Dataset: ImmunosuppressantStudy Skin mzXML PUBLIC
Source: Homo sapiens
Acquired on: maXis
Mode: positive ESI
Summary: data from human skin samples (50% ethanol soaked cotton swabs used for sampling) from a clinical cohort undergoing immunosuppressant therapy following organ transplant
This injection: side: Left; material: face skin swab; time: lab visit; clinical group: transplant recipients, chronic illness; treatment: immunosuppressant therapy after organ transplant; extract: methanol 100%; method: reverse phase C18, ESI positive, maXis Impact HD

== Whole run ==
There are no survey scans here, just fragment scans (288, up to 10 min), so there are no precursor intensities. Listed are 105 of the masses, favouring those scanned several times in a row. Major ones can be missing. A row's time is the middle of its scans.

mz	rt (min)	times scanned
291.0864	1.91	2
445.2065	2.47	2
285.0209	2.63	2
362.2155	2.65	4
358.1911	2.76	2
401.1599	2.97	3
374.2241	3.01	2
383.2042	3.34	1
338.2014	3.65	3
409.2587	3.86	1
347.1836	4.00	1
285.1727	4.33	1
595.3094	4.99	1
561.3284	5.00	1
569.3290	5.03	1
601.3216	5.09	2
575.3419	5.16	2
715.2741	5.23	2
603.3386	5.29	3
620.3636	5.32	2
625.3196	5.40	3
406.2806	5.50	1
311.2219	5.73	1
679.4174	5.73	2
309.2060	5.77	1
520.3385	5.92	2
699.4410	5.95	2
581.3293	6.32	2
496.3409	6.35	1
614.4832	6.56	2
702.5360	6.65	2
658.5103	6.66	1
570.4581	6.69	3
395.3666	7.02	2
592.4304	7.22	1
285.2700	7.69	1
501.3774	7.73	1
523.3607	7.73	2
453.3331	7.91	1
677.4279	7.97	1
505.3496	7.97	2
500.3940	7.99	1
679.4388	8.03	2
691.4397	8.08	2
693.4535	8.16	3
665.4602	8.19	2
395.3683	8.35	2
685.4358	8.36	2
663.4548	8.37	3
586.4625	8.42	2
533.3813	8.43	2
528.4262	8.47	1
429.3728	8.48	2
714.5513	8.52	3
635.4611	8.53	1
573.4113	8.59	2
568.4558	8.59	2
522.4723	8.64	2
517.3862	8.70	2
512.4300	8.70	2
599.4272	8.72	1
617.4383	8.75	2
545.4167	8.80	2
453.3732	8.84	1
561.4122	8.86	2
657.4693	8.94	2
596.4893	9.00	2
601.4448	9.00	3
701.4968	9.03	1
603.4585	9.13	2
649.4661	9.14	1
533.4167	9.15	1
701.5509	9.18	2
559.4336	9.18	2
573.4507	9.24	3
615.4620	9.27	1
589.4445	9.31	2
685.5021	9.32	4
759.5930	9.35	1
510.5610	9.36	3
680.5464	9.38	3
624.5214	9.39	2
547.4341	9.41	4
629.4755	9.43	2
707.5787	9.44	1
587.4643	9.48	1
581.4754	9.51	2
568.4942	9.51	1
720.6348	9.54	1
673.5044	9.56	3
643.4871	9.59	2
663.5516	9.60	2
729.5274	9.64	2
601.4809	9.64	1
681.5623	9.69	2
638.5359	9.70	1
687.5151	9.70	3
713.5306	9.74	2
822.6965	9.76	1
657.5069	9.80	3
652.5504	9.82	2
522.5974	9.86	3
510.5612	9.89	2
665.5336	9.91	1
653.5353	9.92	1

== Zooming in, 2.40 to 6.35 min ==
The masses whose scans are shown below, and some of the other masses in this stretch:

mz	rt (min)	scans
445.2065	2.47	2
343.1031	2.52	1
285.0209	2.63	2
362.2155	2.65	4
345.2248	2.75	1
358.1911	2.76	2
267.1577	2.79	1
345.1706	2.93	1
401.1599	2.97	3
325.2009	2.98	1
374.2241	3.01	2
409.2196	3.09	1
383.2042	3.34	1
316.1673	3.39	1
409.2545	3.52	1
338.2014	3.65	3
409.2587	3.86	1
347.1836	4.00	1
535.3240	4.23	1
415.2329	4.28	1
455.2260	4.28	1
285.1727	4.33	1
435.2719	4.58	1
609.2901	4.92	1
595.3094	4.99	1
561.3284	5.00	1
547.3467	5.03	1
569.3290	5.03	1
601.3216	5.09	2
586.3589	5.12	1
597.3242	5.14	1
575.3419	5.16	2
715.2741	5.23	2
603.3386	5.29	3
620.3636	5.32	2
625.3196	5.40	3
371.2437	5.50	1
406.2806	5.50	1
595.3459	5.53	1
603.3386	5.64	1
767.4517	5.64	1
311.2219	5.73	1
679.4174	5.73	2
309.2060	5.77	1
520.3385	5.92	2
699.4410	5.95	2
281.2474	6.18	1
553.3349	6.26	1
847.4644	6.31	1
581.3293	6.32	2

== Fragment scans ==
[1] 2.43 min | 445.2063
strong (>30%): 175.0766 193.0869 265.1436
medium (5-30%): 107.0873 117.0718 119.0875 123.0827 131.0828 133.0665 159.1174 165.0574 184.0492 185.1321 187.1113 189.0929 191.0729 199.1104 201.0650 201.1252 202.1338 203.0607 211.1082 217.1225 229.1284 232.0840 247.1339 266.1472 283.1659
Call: Likely dihydrophaseic acid 4-O-glucoside, CC(C=CC1(O)C2(C)COC1(C)CC(OC1OC(CO)C(O)C(O)C1O)C2)=CC(=O)O or a close isomer (C21H32O10, [M+H]+).
Peak assignments:
- 159.1174 C12H15+
- 175.0766 C11H11O2+
- 185.1321 C14H17+
- 187.1113 C13H15O+
- 193.0869 C11H13O3+
- 217.1225 C14H17O2+
- 247.1339 C15H19O3+ (C6H14O7 lost)
- 265.1436 C15H21O4+ (C6H12O6 lost)

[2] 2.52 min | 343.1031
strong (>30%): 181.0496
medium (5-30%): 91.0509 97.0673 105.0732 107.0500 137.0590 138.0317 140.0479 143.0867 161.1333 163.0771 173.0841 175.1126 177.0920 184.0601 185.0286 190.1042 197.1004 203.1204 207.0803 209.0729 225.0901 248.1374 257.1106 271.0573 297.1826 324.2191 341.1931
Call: Best ion formula, uncertain: C15H19O9+.
Peak assignments:
- 107.0500 C7H7O+
- 137.0590 C8H9O2+
- 140.0479 C7H8O3+•
- 175.1126 C12H15O+ (C3H4O8 lost)
- 177.0920 C11H13O2+ (C4H6O7 lost)
- 181.0496 C9H9O4+ (C6H10O5 lost)
- 185.0286 C4H9O8+ (C11H10O lost)

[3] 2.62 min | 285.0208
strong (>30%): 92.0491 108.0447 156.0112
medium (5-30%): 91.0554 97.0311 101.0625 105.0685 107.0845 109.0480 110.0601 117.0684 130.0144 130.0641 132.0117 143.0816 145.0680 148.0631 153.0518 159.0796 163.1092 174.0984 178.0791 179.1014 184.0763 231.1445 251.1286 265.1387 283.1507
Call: Tentatively Sulfachloropyridazine, Nc1ccc(S(=O)(=O)Nc2ccc(Cl)nn2)cc1 or a related isomer (C10H9ClN4O2S, [M+H]+).
Peak assignments:
- 92.0491 C6H6N+ (C4H4ClN3O2S lost)
- 108.0447 C6H6NO+ (C4H4ClN3OS lost)
- 110.0601 C6H8NO+ (C4H2ClN3OS lost)
- 132.0117 C4H6NO2S+ (C6H4ClN3 lost)
- 156.0112 C6H6NO2S+ (C4H4ClN3 lost)
Possible structures for C10H9ClN4O2S [M+H]+ (probability):
- Sulfachloropyridazine, Nc1ccc(S(=O)(=O)Nc2ccc(Cl)nn2)cc1 35%
- Sulfaclozine, Nc1ccc(S(=O)(=O)Nc2cncc(Cl)n2)cc1 14%
- other 51%

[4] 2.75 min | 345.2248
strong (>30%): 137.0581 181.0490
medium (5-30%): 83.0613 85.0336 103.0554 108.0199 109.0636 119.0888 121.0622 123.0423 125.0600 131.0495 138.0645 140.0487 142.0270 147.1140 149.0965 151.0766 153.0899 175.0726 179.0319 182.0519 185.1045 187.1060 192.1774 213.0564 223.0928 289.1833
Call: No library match. No formula scored well. By mass alone: 149.0965 C10H13O+, 125.0600 C7H9O2+, 83.0613 C4H7N2+.

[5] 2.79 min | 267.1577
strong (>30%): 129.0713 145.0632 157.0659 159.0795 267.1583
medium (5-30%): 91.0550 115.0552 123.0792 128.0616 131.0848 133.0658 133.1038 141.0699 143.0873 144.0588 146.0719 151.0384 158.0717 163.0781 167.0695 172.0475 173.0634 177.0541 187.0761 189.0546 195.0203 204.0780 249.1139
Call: Best ion formula, uncertain: C15H23O4+.

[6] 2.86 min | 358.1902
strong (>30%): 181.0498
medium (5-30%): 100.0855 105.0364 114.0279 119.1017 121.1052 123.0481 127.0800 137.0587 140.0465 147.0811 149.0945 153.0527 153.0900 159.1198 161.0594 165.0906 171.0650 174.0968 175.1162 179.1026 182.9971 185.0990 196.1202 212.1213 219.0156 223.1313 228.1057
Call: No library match. No formula scored well.

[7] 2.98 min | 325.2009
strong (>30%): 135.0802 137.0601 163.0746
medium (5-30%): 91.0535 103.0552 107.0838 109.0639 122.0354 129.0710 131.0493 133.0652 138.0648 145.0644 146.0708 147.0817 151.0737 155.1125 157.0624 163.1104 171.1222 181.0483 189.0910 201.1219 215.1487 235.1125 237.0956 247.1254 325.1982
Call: C18H29O5+; most likely C18H28O5 as [M+H]+. No structure assigned.
Peak assignments:
- 91.0535 C7H7+
- 103.0552 C8H7+
- 109.0639 C7H9O+
- 122.0354 C7H6O2+•
- 129.0710 C10H9+
- 131.0493 C9H7O+
- 133.0652 C9H9O+ (C9H20O4 lost)
- 135.0802 C9H11O+ (C9H18O4 lost)
- 137.0601 C8H9O2+ (C10H20O3 lost)
- 145.0644 C10H9O+
- 163.0746 C10H11O2+ (C8H18O3 lost)
- 325.1982 C18H29O5+ precursor
Possible structures for C18H28O5 [M+H]+ (probability):
- COc1cc(CCC(O)CC2(O)CCCCC2CO)ccc1O 12%
- CCCCCCOCCC(=O)C(O)Cc1ccc(O)c(OC)c1 6%
- other 82%

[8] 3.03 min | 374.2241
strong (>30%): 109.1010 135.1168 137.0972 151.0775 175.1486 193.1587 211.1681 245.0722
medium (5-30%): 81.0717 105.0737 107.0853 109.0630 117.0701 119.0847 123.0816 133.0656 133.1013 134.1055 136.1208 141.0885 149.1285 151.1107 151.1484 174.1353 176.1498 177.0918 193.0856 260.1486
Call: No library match. No formula scored well. By mass alone: 151.1484 C11H19+, 149.1285 C6H17N2O2+, 137.0972 C9H13O+, 135.1168 C10H15+, 133.1013 C10H13+, 117.0701 C9H9+, 109.1010 C8H13+, 107.0853 C8H11+.

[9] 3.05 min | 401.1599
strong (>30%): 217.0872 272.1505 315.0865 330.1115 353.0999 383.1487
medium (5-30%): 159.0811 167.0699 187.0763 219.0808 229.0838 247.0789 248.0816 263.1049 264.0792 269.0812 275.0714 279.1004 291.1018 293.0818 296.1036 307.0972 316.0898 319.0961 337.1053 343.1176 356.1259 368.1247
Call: Tentatively syringaresinol, COc1cc(C2OCC3C(c4cc(OC)c(O)c(OC)c4)OCC23)cc(OC)c1O or a related isomer (C22H26O8, [M+H-H2O]+).
Peak assignments:
- 159.0811 C11H11O+
- 167.0699 C9H11O3+
- 187.0763 C12H11O2+
- 217.0872 C13H13O3+ (C9H12O4 lost)
- 219.0808 C16H11O+ (C6H14O6 lost)
- 264.0792 C17H12O3+•
- 269.0812 C16H13O4+ (C6H12O3 lost)
- 279.1004 C18H15O3+ (C4H10O4 lost)
- 291.1018 C19H15O3+
- 296.1036 C18H16O4+•
- 307.0972 C19H15O4+
- 315.0865 C17H15O6+ (C5H10O lost)
- 319.0961 C20H15O4+
- 330.1115 C18H18O6+•
- 337.1053 C20H17O5+
- 343.1176 C19H19O6+ (C3H6O lost)
- 353.0999 C20H17O6+
- 356.1259 C20H20O6+•
- 368.1247 C21H20O6+•
- 383.1487 C22H23O6+ (H2O lost)
Possible structures for C22H26O8 [M+H-H2O]+ (probability):
- syringaresinol, COc1cc(C2OCC3C(c4cc(OC)c(O)c(OC)c4)OCC23)cc(OC)c1O 48%
- other 52%

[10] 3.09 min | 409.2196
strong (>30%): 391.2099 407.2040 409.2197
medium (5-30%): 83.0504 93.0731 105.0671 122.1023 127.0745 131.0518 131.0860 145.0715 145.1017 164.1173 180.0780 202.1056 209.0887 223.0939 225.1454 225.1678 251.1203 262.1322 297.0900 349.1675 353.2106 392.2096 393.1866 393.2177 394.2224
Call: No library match. No formula scored well. Neutral losses: H2O to 391.2099. By mass alone: 145.1017 C11H13+, 131.0860 C10H11+.

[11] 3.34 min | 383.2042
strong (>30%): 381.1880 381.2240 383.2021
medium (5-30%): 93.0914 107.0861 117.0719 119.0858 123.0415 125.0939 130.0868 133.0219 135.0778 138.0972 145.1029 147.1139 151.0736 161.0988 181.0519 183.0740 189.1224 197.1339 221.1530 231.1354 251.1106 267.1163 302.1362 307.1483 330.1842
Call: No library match. No formula scored well. Neutral losses: C6H10O5 to 221.1530. By mass alone: 130.0868 C6H12NO2+, 119.0858 C9H11+, 107.0861 C8H11+.

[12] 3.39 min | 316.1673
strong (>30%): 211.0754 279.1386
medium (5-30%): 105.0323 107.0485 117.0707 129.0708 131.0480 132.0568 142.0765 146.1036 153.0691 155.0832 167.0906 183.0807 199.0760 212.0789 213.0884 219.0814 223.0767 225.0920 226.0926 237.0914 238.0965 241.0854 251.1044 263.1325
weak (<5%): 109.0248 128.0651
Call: Likely metal adduct ion.

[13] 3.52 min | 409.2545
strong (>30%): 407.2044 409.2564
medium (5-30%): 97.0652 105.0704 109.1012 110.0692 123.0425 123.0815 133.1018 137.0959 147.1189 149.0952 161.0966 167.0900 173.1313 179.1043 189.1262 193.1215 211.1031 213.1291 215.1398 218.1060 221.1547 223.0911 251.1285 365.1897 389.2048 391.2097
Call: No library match. No formula scored well. By mass alone: 133.1018 C10H13+, 123.0815 C8H11O+, 109.1012 C8H13+, 105.0704 C8H9+, 97.0652 C6H9O+.

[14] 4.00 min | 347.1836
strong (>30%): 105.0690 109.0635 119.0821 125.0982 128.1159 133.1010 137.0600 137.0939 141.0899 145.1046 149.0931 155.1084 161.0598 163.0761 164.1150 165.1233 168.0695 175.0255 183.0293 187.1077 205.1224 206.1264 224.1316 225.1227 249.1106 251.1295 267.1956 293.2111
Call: Best ion formula, uncertain: C20H27O5+. A better scan would help confirm this. Much of the strong signal is not assigned to this ion.

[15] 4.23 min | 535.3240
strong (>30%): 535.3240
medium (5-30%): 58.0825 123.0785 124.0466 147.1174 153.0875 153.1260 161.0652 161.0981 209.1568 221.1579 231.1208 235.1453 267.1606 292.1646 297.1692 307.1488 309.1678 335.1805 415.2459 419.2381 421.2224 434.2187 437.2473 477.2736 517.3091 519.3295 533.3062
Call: Best ion formula, uncertain: C28H48NaO8+.

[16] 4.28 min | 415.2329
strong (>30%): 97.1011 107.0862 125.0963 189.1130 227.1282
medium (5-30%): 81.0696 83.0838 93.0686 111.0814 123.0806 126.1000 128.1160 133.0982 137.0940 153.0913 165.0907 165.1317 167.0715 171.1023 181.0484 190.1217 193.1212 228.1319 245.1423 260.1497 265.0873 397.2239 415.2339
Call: Best ion formula, uncertain: C21H35O8+.
Peak assignments:
- 81.0696 C6H9+
- 97.1011 C7H13+
- 107.0862 C8H11+
- 111.0814 C7H11O+
- 123.0806 C8H11O+
- 125.0963 C8H13O+
- 153.0913 C9H13O2+
- 165.0907 C10H13O2+
- 171.1023 C9H15O3+
- 181.0484 C9H9O4+
- 189.1130 C9H17O4+
- 193.1212 C12H17O2+
- 227.1282 C12H19O4+ (C9H16O4 lost)
- 397.2239 C21H33O7+ (H2O lost)
- 415.2339 C21H35O8+ precursor

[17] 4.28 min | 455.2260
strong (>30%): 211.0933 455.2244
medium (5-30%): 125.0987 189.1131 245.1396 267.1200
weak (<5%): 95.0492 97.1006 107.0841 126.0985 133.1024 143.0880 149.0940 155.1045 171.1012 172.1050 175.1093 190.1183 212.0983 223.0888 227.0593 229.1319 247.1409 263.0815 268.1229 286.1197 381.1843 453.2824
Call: Best ion formula, uncertain: C21H36NaO9+.
Peak assignments:
- 95.0492 C6H7O+
- 97.1006 C7H13+
- 149.0940 C8H14NaO+
- 155.1045 C7H16NaO2+
- 171.1012 C9H15O3+
- 175.1093 C10H16NaO+
- 189.1131 C9H17O4+
- 211.0933 C9H16NaO4+
- 245.1396 C12H21O5+
- 267.1200 C12H20NaO5+ (C9H16O4 lost)
- 455.2244 C21H36NaO9+ precursor

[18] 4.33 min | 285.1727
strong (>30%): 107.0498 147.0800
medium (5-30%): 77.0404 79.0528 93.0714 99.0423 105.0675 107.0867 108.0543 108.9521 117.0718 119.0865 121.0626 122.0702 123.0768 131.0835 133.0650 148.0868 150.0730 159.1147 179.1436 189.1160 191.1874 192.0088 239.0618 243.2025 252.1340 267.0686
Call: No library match. Formula candidates: C14H26N2O2P+, score 0.13. By mass alone: 119.0865 C9H11+, 107.0498 C7H7O+.

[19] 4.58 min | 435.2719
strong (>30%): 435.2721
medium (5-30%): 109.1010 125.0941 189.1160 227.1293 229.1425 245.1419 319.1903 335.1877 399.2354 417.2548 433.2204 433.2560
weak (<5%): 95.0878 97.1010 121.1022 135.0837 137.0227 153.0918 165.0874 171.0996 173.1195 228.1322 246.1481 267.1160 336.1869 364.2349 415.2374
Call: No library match. No formula scored well. By mass alone: 121.1022 C9H13+, 109.1010 C8H13+, 97.1010 C7H13+.

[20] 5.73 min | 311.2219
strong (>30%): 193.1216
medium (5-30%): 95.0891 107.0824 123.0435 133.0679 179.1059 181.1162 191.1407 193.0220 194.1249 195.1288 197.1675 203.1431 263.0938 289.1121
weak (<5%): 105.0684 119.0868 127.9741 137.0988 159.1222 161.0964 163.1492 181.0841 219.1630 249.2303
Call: C18H31O4+; most likely C18H30O4 as [M+H]+. No structure assigned.
Peak assignments:
- 123.0435 C7H7O2+ (C11H24O2 lost)
- 161.0964 C11H13O+
- 163.1492 C12H19+ (C6H12O4 lost)
- 179.1059 C11H15O2+ (C7H16O2 lost)
- 193.1216 C12H17O2+ (C6H14O2 lost)

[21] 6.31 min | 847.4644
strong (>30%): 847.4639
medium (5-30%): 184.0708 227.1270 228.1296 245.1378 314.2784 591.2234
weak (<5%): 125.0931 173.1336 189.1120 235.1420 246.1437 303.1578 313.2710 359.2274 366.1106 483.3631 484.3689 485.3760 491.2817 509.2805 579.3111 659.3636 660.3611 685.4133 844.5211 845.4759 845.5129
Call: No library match. No formula scored well. Neutral losses: C6H10O5 to 685.4133. By mass alone: 173.1336 C13H17+.

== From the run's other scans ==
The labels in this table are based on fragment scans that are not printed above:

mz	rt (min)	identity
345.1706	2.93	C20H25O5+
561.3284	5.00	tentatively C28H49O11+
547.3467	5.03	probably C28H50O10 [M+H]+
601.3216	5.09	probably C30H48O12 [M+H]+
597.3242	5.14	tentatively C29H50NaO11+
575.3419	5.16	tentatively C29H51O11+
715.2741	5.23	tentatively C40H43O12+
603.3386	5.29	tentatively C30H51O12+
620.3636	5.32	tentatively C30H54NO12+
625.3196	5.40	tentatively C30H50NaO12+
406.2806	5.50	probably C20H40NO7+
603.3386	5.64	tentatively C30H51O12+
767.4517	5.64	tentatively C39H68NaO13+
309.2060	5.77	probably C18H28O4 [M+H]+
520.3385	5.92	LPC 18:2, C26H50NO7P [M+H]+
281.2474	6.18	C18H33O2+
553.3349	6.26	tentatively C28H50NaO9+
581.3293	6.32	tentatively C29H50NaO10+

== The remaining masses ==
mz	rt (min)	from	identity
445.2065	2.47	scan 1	likely dihydrophaseic acid 4-O-glucoside or an isomer, C21H32O10 [M+H]+
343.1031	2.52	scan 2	tentatively C15H19O9+
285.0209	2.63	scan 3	tentatively Sulfachloropyridazine or an isomer, C10H9ClN4O2S [M+H]+, often an added standard
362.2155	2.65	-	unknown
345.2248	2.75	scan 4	unknown
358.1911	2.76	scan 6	unknown
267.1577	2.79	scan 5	tentatively C15H23O4+
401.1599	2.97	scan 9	tentatively syringaresinol or an isomer, C22H26O8 [M+H-H2O]+
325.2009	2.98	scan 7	probably C18H28O5 [M+H]+
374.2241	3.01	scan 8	unknown
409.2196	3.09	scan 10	unknown
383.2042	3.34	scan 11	unknown
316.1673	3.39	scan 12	probably a metal adduct ion
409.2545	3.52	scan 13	unknown
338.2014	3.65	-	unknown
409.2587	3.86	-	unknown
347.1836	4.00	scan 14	tentatively C20H27O5+ (the spectrum may be mixed)
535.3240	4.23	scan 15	tentatively C28H48NaO8+
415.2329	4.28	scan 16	tentatively C21H35O8+
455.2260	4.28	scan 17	tentatively C21H36NaO9+
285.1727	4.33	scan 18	unknown
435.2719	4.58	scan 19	unknown
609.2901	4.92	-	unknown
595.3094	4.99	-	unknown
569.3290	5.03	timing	probably [M+Na]+ of the molecule that gives 547.3467 (C28H50O10)
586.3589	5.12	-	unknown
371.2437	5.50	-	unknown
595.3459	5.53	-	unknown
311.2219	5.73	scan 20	probably C18H30O4 [M+H]+
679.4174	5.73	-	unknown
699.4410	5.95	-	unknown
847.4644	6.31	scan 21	unknown

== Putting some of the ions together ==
- At 5.03 min, 2 masses probably come from one molecule, C28H50O10: 547.3467 [M+H]+ and 569.3290 [M+Na]+.